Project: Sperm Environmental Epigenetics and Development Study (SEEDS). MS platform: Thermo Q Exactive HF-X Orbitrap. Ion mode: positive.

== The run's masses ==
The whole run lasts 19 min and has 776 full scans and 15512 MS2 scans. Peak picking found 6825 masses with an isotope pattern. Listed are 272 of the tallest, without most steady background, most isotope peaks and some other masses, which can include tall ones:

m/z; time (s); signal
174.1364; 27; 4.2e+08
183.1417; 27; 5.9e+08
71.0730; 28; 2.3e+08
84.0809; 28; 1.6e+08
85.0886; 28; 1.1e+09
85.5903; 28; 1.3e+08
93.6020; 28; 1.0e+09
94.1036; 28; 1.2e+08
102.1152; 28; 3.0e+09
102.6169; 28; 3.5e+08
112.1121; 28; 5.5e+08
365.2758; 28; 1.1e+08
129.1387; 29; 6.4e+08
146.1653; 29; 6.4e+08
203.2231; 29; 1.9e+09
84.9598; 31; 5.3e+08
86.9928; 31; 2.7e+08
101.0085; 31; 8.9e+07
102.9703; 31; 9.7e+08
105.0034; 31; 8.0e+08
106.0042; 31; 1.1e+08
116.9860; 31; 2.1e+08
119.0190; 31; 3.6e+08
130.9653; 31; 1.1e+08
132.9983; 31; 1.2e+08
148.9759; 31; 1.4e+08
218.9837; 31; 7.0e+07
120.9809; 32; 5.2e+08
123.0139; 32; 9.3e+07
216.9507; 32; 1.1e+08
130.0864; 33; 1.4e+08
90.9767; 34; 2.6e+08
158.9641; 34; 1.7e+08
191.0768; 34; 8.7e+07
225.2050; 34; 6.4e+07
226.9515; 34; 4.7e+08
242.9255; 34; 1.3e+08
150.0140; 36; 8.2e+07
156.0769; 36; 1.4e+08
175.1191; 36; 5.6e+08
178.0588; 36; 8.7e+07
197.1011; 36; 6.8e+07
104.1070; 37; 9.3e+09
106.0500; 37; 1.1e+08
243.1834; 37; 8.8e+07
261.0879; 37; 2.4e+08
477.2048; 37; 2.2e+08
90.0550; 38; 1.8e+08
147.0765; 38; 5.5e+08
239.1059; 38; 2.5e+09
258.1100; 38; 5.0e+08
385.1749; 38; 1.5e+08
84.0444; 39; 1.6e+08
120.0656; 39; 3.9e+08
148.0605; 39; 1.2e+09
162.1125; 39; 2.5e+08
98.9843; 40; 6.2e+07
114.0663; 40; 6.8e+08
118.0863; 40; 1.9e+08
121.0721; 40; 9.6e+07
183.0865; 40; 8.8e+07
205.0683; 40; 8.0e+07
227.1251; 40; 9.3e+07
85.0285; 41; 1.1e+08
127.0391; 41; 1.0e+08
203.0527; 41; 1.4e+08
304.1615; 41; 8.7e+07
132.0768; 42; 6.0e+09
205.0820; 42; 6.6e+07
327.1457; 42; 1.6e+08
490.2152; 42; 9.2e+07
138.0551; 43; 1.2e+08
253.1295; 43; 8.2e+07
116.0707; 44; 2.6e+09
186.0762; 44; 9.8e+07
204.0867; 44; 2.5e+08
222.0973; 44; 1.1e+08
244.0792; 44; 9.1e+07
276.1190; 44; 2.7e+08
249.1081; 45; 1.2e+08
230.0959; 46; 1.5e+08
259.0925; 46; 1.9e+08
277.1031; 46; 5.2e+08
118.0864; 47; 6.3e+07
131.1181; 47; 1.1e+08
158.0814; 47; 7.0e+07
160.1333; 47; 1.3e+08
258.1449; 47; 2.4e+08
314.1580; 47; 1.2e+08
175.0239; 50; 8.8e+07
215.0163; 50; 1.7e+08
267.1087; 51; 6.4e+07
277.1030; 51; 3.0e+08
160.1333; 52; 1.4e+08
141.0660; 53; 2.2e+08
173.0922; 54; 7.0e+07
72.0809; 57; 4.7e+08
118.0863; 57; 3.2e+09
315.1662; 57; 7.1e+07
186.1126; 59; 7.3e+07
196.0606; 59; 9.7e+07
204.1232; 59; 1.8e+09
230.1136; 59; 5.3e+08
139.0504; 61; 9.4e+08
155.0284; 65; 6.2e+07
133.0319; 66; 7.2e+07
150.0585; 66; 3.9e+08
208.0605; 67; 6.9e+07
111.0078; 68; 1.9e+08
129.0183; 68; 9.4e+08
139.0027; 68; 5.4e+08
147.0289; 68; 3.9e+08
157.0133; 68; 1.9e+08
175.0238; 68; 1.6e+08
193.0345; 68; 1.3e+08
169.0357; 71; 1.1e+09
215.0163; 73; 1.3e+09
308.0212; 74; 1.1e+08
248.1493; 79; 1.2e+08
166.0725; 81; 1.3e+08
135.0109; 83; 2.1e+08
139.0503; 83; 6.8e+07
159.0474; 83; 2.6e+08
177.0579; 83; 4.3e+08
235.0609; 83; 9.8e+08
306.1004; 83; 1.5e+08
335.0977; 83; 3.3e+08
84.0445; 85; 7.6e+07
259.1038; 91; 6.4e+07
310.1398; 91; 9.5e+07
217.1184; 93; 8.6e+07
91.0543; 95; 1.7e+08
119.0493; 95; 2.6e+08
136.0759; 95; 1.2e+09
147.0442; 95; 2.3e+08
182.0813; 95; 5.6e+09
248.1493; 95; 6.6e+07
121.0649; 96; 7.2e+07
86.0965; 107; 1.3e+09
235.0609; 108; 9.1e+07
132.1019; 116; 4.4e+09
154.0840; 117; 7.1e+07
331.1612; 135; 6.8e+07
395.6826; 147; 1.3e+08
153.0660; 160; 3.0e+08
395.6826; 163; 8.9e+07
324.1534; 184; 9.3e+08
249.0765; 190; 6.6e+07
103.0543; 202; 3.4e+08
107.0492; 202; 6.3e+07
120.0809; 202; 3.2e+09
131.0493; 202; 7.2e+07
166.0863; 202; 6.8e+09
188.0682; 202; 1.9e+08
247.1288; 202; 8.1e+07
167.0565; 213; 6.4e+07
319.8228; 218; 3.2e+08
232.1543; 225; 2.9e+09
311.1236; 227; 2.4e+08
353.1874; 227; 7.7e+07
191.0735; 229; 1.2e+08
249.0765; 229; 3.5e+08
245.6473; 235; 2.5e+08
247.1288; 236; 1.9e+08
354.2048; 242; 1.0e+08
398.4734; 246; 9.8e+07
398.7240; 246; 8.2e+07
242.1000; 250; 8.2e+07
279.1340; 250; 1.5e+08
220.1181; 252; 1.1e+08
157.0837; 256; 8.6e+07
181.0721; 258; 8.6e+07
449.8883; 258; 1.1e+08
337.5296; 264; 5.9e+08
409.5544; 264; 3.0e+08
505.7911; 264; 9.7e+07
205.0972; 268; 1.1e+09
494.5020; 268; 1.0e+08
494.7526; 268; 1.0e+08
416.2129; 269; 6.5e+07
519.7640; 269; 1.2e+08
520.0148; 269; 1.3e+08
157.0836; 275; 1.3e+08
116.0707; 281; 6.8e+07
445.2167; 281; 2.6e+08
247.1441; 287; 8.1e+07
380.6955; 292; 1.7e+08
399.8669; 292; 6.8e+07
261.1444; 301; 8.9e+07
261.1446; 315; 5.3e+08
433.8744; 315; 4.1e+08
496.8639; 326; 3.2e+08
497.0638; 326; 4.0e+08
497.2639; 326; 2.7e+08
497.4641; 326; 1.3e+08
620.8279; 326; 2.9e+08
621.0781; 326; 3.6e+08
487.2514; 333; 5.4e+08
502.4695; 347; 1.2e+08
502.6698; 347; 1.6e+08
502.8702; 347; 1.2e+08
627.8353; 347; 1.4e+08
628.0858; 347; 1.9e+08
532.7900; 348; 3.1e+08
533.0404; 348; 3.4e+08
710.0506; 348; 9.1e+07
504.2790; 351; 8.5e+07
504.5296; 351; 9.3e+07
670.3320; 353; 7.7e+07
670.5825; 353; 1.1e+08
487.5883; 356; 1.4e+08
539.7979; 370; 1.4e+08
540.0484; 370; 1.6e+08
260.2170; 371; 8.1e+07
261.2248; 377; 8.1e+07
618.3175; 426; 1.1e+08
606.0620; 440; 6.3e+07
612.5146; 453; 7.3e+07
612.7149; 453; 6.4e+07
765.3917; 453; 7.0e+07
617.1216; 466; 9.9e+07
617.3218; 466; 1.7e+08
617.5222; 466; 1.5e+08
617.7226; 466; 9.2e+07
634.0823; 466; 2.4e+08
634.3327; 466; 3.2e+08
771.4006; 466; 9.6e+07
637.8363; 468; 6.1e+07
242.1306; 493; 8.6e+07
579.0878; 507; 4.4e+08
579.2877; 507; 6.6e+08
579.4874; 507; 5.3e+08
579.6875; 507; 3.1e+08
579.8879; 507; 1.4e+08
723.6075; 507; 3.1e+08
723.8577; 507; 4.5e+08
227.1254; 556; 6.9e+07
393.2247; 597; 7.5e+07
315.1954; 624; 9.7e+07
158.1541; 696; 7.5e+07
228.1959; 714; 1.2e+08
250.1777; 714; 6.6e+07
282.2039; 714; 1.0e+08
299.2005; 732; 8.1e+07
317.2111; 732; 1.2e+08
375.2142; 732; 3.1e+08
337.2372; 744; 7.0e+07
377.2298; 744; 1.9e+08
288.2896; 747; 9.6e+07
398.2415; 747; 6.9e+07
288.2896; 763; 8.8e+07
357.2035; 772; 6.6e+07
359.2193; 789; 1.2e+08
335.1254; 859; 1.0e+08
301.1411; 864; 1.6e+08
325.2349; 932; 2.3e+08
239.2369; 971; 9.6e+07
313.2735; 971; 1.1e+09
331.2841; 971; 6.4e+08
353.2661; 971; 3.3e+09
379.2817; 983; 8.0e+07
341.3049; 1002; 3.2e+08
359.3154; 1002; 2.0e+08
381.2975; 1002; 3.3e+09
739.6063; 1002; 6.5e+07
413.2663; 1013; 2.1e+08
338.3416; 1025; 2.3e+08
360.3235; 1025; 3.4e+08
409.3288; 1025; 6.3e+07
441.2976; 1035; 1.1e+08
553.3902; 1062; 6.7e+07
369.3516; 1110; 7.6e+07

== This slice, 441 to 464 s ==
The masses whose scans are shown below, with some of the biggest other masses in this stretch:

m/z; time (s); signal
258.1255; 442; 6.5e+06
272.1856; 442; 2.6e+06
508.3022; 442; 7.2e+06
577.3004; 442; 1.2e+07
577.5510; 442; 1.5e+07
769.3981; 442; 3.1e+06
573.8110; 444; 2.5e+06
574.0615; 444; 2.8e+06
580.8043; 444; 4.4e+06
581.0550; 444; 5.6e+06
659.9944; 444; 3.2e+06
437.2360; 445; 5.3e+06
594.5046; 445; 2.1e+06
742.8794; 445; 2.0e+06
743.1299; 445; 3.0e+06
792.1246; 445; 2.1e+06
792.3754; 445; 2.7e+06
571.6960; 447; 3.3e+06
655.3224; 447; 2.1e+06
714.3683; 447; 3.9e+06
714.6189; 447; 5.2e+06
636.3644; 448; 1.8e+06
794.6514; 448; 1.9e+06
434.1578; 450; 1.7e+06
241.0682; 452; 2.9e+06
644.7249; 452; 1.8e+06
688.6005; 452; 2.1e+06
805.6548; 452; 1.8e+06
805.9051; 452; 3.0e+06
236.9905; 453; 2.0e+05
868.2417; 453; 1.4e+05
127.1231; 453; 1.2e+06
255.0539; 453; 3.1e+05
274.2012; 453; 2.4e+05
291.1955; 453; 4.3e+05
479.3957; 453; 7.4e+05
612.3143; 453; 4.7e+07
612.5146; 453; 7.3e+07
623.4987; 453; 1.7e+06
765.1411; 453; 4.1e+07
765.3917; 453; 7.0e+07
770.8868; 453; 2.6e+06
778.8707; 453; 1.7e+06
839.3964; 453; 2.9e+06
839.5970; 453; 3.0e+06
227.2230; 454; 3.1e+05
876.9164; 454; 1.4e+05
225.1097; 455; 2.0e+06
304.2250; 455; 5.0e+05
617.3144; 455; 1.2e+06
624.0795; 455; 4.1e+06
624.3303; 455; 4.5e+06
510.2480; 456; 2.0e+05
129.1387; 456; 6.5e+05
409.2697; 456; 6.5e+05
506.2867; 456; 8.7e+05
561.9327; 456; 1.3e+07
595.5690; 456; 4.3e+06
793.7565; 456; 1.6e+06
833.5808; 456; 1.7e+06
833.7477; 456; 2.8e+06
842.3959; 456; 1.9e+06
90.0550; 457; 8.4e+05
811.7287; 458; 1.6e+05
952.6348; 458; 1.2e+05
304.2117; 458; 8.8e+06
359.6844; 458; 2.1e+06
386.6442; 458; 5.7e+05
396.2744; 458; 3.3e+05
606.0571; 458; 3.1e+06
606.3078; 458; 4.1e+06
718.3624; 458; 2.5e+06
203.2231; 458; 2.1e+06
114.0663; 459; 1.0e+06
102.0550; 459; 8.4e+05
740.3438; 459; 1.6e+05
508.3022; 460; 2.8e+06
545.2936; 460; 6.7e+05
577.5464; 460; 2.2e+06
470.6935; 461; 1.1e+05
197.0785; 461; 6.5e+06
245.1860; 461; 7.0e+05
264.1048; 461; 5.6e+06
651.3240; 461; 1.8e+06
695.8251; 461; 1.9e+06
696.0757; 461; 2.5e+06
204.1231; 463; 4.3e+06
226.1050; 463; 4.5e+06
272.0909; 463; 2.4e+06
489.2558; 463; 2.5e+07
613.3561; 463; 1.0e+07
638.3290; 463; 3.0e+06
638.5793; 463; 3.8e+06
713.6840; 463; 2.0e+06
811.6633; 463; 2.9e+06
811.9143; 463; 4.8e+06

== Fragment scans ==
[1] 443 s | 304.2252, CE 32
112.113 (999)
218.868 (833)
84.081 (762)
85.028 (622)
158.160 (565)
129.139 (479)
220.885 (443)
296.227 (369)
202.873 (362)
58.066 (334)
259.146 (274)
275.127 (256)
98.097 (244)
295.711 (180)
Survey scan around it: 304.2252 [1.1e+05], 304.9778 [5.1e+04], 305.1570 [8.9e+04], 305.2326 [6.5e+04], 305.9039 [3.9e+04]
Fragments with one fitting formula: 129.139 C7H17N2+, 112.113 C7H14N+, 98.097 C6H12N+, 85.028 C4H5O2+, 84.081 C5H10N+, 58.066 C3H8N+. Possible markers: 84.081 (lysine or pipecolate immonium). Formula: undetermined. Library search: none.

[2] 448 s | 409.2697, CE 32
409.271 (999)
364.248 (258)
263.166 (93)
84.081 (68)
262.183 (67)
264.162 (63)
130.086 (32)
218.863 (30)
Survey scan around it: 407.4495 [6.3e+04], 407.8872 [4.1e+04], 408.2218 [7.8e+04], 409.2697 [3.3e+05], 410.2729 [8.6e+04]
Composition C22H37N2O5+; not identified further. Estimated probability 0.95.
Peak assignments: 84.081 C5H10N+; 130.086 C6H12NO2+; 364.248 C21H34NO4+ (loss of CH3NO); 409.271 C22H37N2O5+ (precursor)

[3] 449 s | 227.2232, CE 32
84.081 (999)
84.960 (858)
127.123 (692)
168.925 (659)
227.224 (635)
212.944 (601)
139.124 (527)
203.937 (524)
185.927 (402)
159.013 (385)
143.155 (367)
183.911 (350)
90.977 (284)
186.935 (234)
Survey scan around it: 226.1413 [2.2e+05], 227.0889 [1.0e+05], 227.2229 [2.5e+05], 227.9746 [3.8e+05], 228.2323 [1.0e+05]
Ion formula probably C12H27N4+. Some main peaks are unassigned, so the spectrum may be mixed. The spectrum may be mixed.

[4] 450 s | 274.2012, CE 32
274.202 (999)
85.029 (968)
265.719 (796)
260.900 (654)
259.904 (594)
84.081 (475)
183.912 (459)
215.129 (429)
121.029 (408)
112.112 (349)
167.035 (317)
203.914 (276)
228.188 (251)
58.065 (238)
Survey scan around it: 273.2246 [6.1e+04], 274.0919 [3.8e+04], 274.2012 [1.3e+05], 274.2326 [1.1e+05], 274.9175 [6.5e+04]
Ion formula probably C14H28NO4+. The spectrum may be mixed.

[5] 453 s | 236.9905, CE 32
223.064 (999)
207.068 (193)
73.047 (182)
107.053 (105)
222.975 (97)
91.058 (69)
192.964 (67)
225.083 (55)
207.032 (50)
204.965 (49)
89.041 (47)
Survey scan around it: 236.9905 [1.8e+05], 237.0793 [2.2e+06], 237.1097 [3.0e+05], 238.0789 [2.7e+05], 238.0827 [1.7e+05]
Reads as siloxane background ion. Estimated probability 0.95. The spectrum may be mixed.

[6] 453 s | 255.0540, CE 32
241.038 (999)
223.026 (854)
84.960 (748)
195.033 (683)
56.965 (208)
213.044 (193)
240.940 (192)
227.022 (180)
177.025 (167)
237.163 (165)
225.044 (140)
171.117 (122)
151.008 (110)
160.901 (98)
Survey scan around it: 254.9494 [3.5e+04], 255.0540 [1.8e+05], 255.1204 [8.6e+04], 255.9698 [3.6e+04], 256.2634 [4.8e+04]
Losses from the precursor: C2H4 to 227.022, CH2O to 225.044, C2H2O to 213.044, C2H4O2 to 195.033. Formula: undetermined. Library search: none.

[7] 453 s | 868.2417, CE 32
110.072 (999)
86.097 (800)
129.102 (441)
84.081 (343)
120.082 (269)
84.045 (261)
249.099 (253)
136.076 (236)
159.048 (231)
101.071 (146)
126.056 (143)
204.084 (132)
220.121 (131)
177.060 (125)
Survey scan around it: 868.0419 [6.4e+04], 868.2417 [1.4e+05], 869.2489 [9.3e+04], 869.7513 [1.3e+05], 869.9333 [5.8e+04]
Fragments with one fitting formula: 136.076 C8H10NO+, 129.102 C6H13N2O+, 110.072 C5H8N3+, 101.071 C4H9N2O+, 86.097 C5H12N+, 84.081 C5H10N+. Possible markers: 136.076 (tyrosine immonium), 110.072 (histidine immonium), 86.097 (leucine or isoleucine immonium). Formula: undetermined. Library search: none. The spectrum may be mixed.

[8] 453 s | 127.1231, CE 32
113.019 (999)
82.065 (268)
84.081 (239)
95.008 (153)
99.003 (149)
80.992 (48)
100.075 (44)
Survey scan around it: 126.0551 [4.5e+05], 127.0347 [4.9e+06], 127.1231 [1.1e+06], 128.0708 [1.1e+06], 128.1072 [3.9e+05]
Composition C7H15N2+; not identified further. May be an in-source fragment. Some main peaks are unassigned, so the spectrum may be mixed. The spectrum may be mixed.

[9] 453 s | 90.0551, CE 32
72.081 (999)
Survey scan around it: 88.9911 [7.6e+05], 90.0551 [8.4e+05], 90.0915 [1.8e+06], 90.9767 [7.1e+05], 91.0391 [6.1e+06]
Ion formula probably C3H8NO2+. Some main peaks are unassigned, so the spectrum may be mixed. The spectrum may be mixed.

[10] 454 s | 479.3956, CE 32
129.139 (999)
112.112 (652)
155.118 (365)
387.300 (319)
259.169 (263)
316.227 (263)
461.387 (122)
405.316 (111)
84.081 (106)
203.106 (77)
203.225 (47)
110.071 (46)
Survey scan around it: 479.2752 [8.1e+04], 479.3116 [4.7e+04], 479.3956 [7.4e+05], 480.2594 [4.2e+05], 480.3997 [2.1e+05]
Ion formula probably C27H51N4O3+. Estimated probability 0.55.
Peak assignments: 84.081 C5H10N+; 110.071 C5H8N3+; 112.112 C7H14N+; 129.139 C7H17N2+; 155.118 C8H15N2O+; 203.106 C13H15O2+; 259.169 C17H23O2+; 387.300 C24H39N2O2+

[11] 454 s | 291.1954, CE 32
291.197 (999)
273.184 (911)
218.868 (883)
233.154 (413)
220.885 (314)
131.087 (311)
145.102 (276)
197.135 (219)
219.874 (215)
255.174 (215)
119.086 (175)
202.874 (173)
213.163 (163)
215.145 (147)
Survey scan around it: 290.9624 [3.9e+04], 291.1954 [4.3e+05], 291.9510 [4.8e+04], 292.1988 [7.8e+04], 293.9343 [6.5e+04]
Composition C18H27O3+; not identified further.

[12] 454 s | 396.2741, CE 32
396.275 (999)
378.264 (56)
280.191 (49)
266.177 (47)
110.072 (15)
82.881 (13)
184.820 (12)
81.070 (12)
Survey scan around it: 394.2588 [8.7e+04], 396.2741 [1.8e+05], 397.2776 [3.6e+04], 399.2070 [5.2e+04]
Ion formula probably C22H38NO5+. Estimated probability 0.66.
Peak assignments: 81.070 C6H9+; 280.191 C16H26NO3+; 378.264 C22H36NO4+ (loss of H2O); 396.275 C22H38NO5+ (precursor)

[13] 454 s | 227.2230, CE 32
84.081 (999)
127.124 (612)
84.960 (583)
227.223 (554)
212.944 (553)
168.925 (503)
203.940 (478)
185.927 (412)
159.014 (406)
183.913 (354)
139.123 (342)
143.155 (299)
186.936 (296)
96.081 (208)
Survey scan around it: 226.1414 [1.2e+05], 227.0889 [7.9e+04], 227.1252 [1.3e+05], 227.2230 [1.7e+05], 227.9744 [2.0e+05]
Ion formula probably C12H27N4+. The spectrum may be mixed.

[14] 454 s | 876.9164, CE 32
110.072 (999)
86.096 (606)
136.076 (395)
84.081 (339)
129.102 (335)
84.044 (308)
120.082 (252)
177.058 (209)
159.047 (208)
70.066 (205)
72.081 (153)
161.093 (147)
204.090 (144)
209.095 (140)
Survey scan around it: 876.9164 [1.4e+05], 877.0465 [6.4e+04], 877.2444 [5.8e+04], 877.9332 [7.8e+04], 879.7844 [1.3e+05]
Fragments with one fitting formula: 129.102 C6H13N2O+, 110.072 C5H8N3+, 86.096 C5H12N+, 84.081 C5H10N+, 84.044 C4H6NO+, 72.081 C4H10N+, 70.066 C4H8N+. Possible markers: 110.072 (histidine immonium), 86.096 (leucine or isoleucine immonium), 84.081 (lysine or pipecolate immonium). Formula: undetermined. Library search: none.

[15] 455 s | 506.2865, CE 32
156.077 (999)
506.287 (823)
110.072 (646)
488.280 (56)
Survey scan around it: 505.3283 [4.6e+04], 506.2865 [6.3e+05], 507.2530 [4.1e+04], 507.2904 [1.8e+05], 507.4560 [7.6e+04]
Ion C26H40N3O7+, likely [M+H]+ of C26H39N3O7; structure open. Estimated probability 0.83.
Peak assignments: 110.072 C5H8N3+; 156.077 C6H10N3O2+; 506.287 C26H40N3O7+ (precursor)

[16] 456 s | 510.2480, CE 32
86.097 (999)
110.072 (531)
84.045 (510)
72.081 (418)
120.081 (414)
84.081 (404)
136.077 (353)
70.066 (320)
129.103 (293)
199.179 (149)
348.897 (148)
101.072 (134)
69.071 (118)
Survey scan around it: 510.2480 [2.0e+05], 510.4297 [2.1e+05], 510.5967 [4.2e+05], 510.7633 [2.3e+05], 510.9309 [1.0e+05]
Fragments with one fitting formula: 129.103 C6H13N2O+, 120.081 C8H10N+, 101.072 C4H9N2O+, 86.097 C5H12N+, 84.081 C5H10N+, 84.045 C4H6NO+, 72.081 C4H10N+, 70.066 C4H8N+. Possible markers: 120.081 (phenylalanine immonium), 86.097 (leucine or isoleucine immonium), 84.081 (lysine or pipecolate immonium). Formula: undetermined. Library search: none. The spectrum may be mixed.

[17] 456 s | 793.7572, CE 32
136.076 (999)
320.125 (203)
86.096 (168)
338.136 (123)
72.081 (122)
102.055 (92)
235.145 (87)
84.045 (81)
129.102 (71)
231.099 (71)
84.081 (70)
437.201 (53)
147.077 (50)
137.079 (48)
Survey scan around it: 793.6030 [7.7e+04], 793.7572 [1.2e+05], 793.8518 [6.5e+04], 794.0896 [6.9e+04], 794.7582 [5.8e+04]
Fragments with one fitting formula: 136.076 C8H10NO+, 129.102 C6H13N2O+, 102.055 C4H8NO2+, 86.096 C5H12N+, 84.081 C5H10N+, 84.045 C4H6NO+, 72.081 C4H10N+. Possible markers: 136.076 (tyrosine immonium), 86.096 (leucine or isoleucine immonium). Formula: undetermined. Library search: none. The spectrum may be mixed.

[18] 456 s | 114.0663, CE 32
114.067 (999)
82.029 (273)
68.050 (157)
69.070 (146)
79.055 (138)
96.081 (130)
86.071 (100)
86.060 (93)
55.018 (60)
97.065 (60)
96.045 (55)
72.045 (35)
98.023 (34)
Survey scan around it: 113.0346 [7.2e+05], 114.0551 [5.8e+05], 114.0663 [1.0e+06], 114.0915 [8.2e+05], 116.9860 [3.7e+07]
Composition C4H8N3O+; not identified further. The spectrum may be mixed.

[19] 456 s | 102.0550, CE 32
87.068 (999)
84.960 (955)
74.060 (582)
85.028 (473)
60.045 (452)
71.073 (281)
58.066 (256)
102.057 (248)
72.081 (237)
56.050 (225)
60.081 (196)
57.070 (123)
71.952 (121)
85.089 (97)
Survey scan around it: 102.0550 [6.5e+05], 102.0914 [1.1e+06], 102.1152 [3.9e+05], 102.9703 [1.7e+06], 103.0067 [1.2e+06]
Ion C4H8NO2+, likely [M+H]+ of C4H7NO2; structure open. The spectrum may be mixed.

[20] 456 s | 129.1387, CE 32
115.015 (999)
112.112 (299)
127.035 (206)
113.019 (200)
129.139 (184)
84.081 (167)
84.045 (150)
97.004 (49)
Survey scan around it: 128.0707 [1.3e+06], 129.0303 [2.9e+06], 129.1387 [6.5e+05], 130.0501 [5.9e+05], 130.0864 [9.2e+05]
Composition C7H17N2+; not identified further. May be an in-source fragment. Some main peaks are unassigned, so the spectrum may be mixed. The spectrum may be mixed.

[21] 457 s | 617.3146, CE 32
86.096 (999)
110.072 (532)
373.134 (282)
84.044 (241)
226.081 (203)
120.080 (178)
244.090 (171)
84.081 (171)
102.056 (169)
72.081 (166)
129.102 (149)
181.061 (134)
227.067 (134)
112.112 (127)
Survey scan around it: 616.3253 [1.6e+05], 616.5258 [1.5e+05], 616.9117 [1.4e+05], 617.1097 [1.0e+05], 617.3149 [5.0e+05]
Ion C26H45N6O11+, likely [M+H]+ of C26H44N6O11; structure open. Estimated probability 0.97.
Peak assignments: 72.081 C4H10N+; 84.044 C4H6NO+; 84.081 C5H10N+; 86.096 C5H12N+; 102.056 C4H8NO2+; 110.072 C5H8N3+; 112.112 C7H14N+; 120.080 C8H10N+; 129.102 C6H13N2O+; 181.061 C8H9N2O3+; 227.067 C9H11N2O5+

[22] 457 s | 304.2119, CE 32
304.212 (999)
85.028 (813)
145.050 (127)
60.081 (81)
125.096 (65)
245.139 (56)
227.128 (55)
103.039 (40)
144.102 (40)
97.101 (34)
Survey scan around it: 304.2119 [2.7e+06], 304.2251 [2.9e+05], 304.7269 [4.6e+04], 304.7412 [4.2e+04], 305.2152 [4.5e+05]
Fragments are those of a acylcarnitine. Mass fits CAR 8:0;O, C15H29NO5, as [M+H]+.
Peak assignments: 60.081 C3H10N+; 85.028 C4H5O2+; 97.101 C7H13+; 103.039 C4H7O3+; 125.096 C8H13O+; 144.102 C7H14NO2+; 145.050 C6H9O4+; 227.128 C12H19O4+; 245.139 C12H21O5+ (loss of C3H9N); 304.212 C15H30NO5+ (precursor)

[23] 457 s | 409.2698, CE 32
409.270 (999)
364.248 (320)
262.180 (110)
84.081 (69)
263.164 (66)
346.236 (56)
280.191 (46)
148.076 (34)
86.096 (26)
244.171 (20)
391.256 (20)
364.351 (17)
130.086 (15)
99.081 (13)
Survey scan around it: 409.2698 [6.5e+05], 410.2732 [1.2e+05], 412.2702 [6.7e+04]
Composition C22H37N2O5+; not identified further. Estimated probability 0.95.
Peak assignments: 84.081 C5H10N+; 86.096 C5H12N+; 99.081 C6H11O+; 130.086 C6H12NO2+; 148.076 C9H10NO+; 244.171 C16H22NO+; 262.180 C16H24NO2+; 263.164 C16H23O3+; 280.191 C16H26NO3+; 364.248 C21H34NO4+ (loss of CH3NO); 409.270 C22H37N2O5+ (precursor)

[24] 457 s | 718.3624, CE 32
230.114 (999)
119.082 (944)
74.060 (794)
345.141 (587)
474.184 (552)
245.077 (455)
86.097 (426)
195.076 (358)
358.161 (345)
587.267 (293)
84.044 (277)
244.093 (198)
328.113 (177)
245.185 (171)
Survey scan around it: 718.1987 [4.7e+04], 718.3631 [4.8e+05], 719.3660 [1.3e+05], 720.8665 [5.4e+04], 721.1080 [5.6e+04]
Ion C30H52N7O13+, likely [M+H]+ of C30H51N7O13; structure open. Estimated probability 0.99. Class: Carboxylic acids and derivatives.
Peak assignments: 74.060 C3H8NO+; 84.044 C4H6NO+; 86.097 C5H12N+; 119.082 C4H11N2O2+; 195.076 C9H11N2O3+; 230.114 C9H16N3O4+; 244.093 C9H14N3O5+; 245.077 C9H13N2O6+; 245.185 C12H25N2O3+; 345.141 C13H21N4O7+; 358.161 C15H24N3O7+; 474.184 C18H28N5O10+; 587.267 C24H39N6O11+

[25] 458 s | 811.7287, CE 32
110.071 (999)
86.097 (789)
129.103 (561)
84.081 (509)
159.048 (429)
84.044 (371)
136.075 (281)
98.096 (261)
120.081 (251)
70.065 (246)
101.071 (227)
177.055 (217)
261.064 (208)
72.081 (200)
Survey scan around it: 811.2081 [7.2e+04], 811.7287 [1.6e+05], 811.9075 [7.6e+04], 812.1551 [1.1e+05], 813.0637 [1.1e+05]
Fragments with one fitting formula: 136.075 C8H10NO+, 129.103 C6H13N2O+, 120.081 C8H10N+, 110.071 C5H8N3+, 101.071 C4H9N2O+, 98.096 C6H12N+, 86.097 C5H12N+, 84.081 C5H10N+, 84.044 C4H6NO+, 72.081 C4H10N+, 70.065 C4H8N+. Possible markers: 136.075 (tyrosine immonium), 120.081 (phenylalanine immonium), 110.071 (histidine immonium). Formula: undetermined. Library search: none. The spectrum may be mixed.

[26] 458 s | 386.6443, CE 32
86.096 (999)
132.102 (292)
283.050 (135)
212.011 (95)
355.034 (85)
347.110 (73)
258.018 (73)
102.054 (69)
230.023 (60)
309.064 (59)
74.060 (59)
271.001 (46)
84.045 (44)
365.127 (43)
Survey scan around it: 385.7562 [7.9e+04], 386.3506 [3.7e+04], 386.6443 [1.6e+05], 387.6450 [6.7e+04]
Fragments with one fitting formula: 132.102 C6H14NO2+, 86.096 C5H12N+, 74.060 C3H8NO+. Possible markers: 86.096 (leucine or isoleucine immonium). Formula: undetermined. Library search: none.

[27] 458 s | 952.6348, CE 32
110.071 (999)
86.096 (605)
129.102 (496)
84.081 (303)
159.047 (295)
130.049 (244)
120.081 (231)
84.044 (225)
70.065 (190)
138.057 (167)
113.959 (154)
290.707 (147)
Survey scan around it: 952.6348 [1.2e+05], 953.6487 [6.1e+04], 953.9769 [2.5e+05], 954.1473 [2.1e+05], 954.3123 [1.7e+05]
Fragments with one fitting formula: 129.102 C6H13N2O+, 120.081 C8H10N+, 110.071 C5H8N3+, 86.096 C5H12N+, 84.081 C5H10N+, 84.044 C4H6NO+, 70.065 C4H8N+. Possible markers: 120.081 (phenylalanine immonium), 110.071 (histidine immonium), 86.096 (leucine or isoleucine immonium). Formula: undetermined. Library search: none.

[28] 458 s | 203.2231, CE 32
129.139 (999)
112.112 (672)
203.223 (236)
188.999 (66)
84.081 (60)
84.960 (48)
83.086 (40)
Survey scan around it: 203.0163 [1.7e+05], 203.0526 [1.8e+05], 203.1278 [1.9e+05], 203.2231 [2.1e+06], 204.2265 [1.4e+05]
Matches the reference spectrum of Spermine. Formula C10H26N4, ion [M+H]+, structure NCCCNCCCCNCCCN. Belongs to Organic nitrogen compounds > Organonitrogen compounds.
Peak assignments: 84.081 C5H10N+; 129.139 C7H17N2+ (piece *CCCCNCCCN); 203.223 C10H27N4+ (precursor)

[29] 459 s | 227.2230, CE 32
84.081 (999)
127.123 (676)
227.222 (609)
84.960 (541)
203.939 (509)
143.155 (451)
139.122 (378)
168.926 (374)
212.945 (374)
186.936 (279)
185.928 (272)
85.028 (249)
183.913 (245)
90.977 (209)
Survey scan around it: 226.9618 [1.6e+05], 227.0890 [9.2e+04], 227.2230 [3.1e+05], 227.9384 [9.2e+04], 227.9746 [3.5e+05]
Ion formula probably C12H27N4+. The spectrum may be mixed.

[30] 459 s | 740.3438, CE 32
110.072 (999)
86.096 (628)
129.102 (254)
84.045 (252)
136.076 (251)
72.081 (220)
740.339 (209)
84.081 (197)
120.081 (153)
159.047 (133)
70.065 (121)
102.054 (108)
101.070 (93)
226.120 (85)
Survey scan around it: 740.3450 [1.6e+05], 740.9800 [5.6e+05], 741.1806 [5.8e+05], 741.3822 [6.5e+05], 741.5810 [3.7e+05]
Ion C30H51N7NaO13+, likely [M+Na]+ of C30H51N7O13; structure open. Estimated probability 0.92. Class: Carboxylic acids and derivatives. This ion alone may not settle the call.
Peak assignments: 70.065 C4H8N+; 72.081 C4H10N+; 84.045 C4H6NO+; 84.081 C5H10N+; 86.096 C5H12N+; 101.070 C4H9N2O+; 102.054 C4H8NO2+; 110.072 C5H8N3+; 120.081 C8H10N+; 129.102 C6H13N2O+; 136.076 C8H10NO+; 226.120 C13H17NNaO+; 740.339 C30H51N7NaO13+ (precursor)

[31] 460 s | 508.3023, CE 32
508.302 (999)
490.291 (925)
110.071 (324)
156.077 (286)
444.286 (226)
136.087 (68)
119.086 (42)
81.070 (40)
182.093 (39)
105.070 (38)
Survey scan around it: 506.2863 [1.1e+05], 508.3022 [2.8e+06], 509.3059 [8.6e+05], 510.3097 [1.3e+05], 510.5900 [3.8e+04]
Ion C26H42N3O7+, likely [M+H]+ of C26H41N3O7; structure open. Estimated probability 0.80.
Peak assignments: 81.070 C6H9+; 105.070 C8H9+; 110.071 C5H8N3+; 119.086 C9H11+; 136.087 C7H10N3+; 156.077 C6H10N3O2+; 182.093 C8H12N3O2+; 444.286 C25H38N3O4+ (loss of CH2O2 + H2O); 490.291 C26H40N3O6+ (loss of H2O); 508.302 C26H42N3O7+ (precursor)

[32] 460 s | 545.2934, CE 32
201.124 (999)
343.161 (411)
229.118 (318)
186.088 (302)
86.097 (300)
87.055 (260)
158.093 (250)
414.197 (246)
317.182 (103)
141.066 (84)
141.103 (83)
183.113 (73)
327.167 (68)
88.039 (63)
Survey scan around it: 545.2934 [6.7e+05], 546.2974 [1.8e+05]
Ion C23H41N6O9+, likely [M+H]+ of C23H40N6O9; structure open. Estimated probability 0.99.
Peak assignments: 86.097 C5H12N+; 87.055 C3H7N2O+; 88.039 C3H6NO2+; 141.066 C6H9N2O2+; 141.103 C7H13N2O+; 158.093 C6H12N3O2+; 183.113 C9H15N2O2+; 186.088 C7H12N3O3+; 201.124 C9H17N2O3+; 229.118 C10H17N2O4+; 317.182 C13H25N4O5+; 327.167 C14H23N4O5+; 343.161 C14H23N4O6+; 414.197 C17H28N5O7+

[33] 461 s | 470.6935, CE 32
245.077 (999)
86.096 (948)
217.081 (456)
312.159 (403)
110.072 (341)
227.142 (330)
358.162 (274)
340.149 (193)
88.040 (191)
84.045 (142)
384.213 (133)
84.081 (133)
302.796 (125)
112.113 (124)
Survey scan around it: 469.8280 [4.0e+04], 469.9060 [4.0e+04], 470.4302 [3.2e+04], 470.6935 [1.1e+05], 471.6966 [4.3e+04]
Fragments with one fitting formula: 86.096 C5H12N+, 84.081 C5H10N+, 84.045 C4H6NO+. Possible markers: 86.096 (leucine or isoleucine immonium). Formula: undetermined. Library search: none.

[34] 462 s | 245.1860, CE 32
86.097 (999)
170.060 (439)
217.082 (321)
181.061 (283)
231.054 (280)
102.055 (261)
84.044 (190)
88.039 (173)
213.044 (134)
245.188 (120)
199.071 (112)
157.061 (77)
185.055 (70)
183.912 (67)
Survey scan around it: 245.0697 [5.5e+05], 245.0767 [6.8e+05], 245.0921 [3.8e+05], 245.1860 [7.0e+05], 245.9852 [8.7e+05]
Ion formula probably C12H25N2O3+. Estimated probability 0.86. Class: Carboxylic acids and derivatives. The spectrum may be mixed.
Peak assignments: 84.044 C4H6NO+; 86.097 C5H12N+; 88.039 C3H6NO2+; 102.055 C4H8NO2+; 245.188 C12H25N2O3+ (precursor)

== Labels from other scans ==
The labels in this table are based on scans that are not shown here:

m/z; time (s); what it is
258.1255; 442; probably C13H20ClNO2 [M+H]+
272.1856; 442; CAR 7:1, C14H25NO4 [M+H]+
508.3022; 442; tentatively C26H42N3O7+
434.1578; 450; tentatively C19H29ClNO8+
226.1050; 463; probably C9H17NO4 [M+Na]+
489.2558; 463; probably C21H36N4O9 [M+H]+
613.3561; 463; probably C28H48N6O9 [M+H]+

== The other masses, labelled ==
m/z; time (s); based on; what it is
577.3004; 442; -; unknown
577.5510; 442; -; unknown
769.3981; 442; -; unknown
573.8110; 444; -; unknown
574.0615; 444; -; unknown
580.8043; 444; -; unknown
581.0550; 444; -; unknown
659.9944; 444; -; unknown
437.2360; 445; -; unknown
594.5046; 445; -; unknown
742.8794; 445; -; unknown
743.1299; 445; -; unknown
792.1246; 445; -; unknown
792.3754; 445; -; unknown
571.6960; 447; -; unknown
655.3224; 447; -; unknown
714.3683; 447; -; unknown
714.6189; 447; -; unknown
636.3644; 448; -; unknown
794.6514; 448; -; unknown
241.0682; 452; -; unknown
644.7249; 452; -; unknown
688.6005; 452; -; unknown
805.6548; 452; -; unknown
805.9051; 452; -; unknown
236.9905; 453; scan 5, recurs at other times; probably a siloxane background ion (perhaps background, or a peak's tail)
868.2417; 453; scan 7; unknown
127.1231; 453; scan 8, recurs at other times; probably C7H15N2+ (the spectrum may be mixed) (perhaps background, or a peak's tail)
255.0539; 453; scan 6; unknown
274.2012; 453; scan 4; tentatively C14H28NO4+ (the spectrum may be mixed)
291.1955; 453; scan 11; probably C18H27O3+
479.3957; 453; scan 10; tentatively C27H51N4O3+
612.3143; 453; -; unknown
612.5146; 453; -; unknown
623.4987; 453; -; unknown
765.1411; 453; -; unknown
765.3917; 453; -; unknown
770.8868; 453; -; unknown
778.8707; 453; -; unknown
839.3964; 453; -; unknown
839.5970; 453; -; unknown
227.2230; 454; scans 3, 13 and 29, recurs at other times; tentatively C12H27N4+ (the spectrum may be mixed) (perhaps background, or a peak's tail)
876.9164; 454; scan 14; unknown
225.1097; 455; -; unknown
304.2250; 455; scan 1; unknown
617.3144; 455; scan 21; probably C26H44N6O11 [M+H]+
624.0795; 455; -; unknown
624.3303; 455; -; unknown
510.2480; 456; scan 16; unknown
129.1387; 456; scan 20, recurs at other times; probably C7H17N2+ (the spectrum may be mixed) (perhaps background, or a peak's tail)
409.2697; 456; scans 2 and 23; C22H37N2O5+
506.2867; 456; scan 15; probably C26H39N3O7 [M+H]+
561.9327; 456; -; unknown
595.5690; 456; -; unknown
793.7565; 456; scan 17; unknown
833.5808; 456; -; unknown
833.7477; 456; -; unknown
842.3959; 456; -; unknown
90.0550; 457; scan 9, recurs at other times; tentatively C3H8NO2+ (the spectrum may be mixed) (perhaps background, or a peak's tail)
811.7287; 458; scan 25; unknown
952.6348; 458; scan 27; unknown
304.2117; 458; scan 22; CAR 8:0;O, C15H29NO5 [M+H]+
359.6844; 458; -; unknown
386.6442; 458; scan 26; unknown
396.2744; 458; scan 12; tentatively C22H38NO5+
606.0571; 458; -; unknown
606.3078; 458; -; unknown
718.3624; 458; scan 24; probably C30H51N7O13 [M+H]+
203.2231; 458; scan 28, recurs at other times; putatively Spermine, C10H26N4 [M+H]+ (perhaps background, or a peak's tail)
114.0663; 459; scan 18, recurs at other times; probably C4H8N3O+ (the spectrum may be mixed) (perhaps background, or a peak's tail)
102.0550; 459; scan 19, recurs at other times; probably C4H7NO2 [M+H]+ (the spectrum may be mixed) (perhaps background, or a peak's tail)
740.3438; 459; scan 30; probably C30H51N7O13 [M+Na]+
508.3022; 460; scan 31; probably C26H41N3O7 [M+H]+
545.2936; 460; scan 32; probably C23H40N6O9 [M+H]+
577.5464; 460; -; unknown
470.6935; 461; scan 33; unknown
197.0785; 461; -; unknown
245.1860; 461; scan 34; tentatively C12H25N2O3+ (the spectrum may be mixed)
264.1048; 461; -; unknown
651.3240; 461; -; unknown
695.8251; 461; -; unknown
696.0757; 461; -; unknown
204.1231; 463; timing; probably [M+H]+ of the molecule that gives 226.1050 (C9H17NO4)
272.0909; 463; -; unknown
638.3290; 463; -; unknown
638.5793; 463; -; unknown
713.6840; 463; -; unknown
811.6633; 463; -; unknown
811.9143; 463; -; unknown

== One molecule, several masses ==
- At 463 s, 2 masses probably come from one molecule, C9H17NO4: 226.1050 [M+Na]+ and 204.1231 [M+H]+.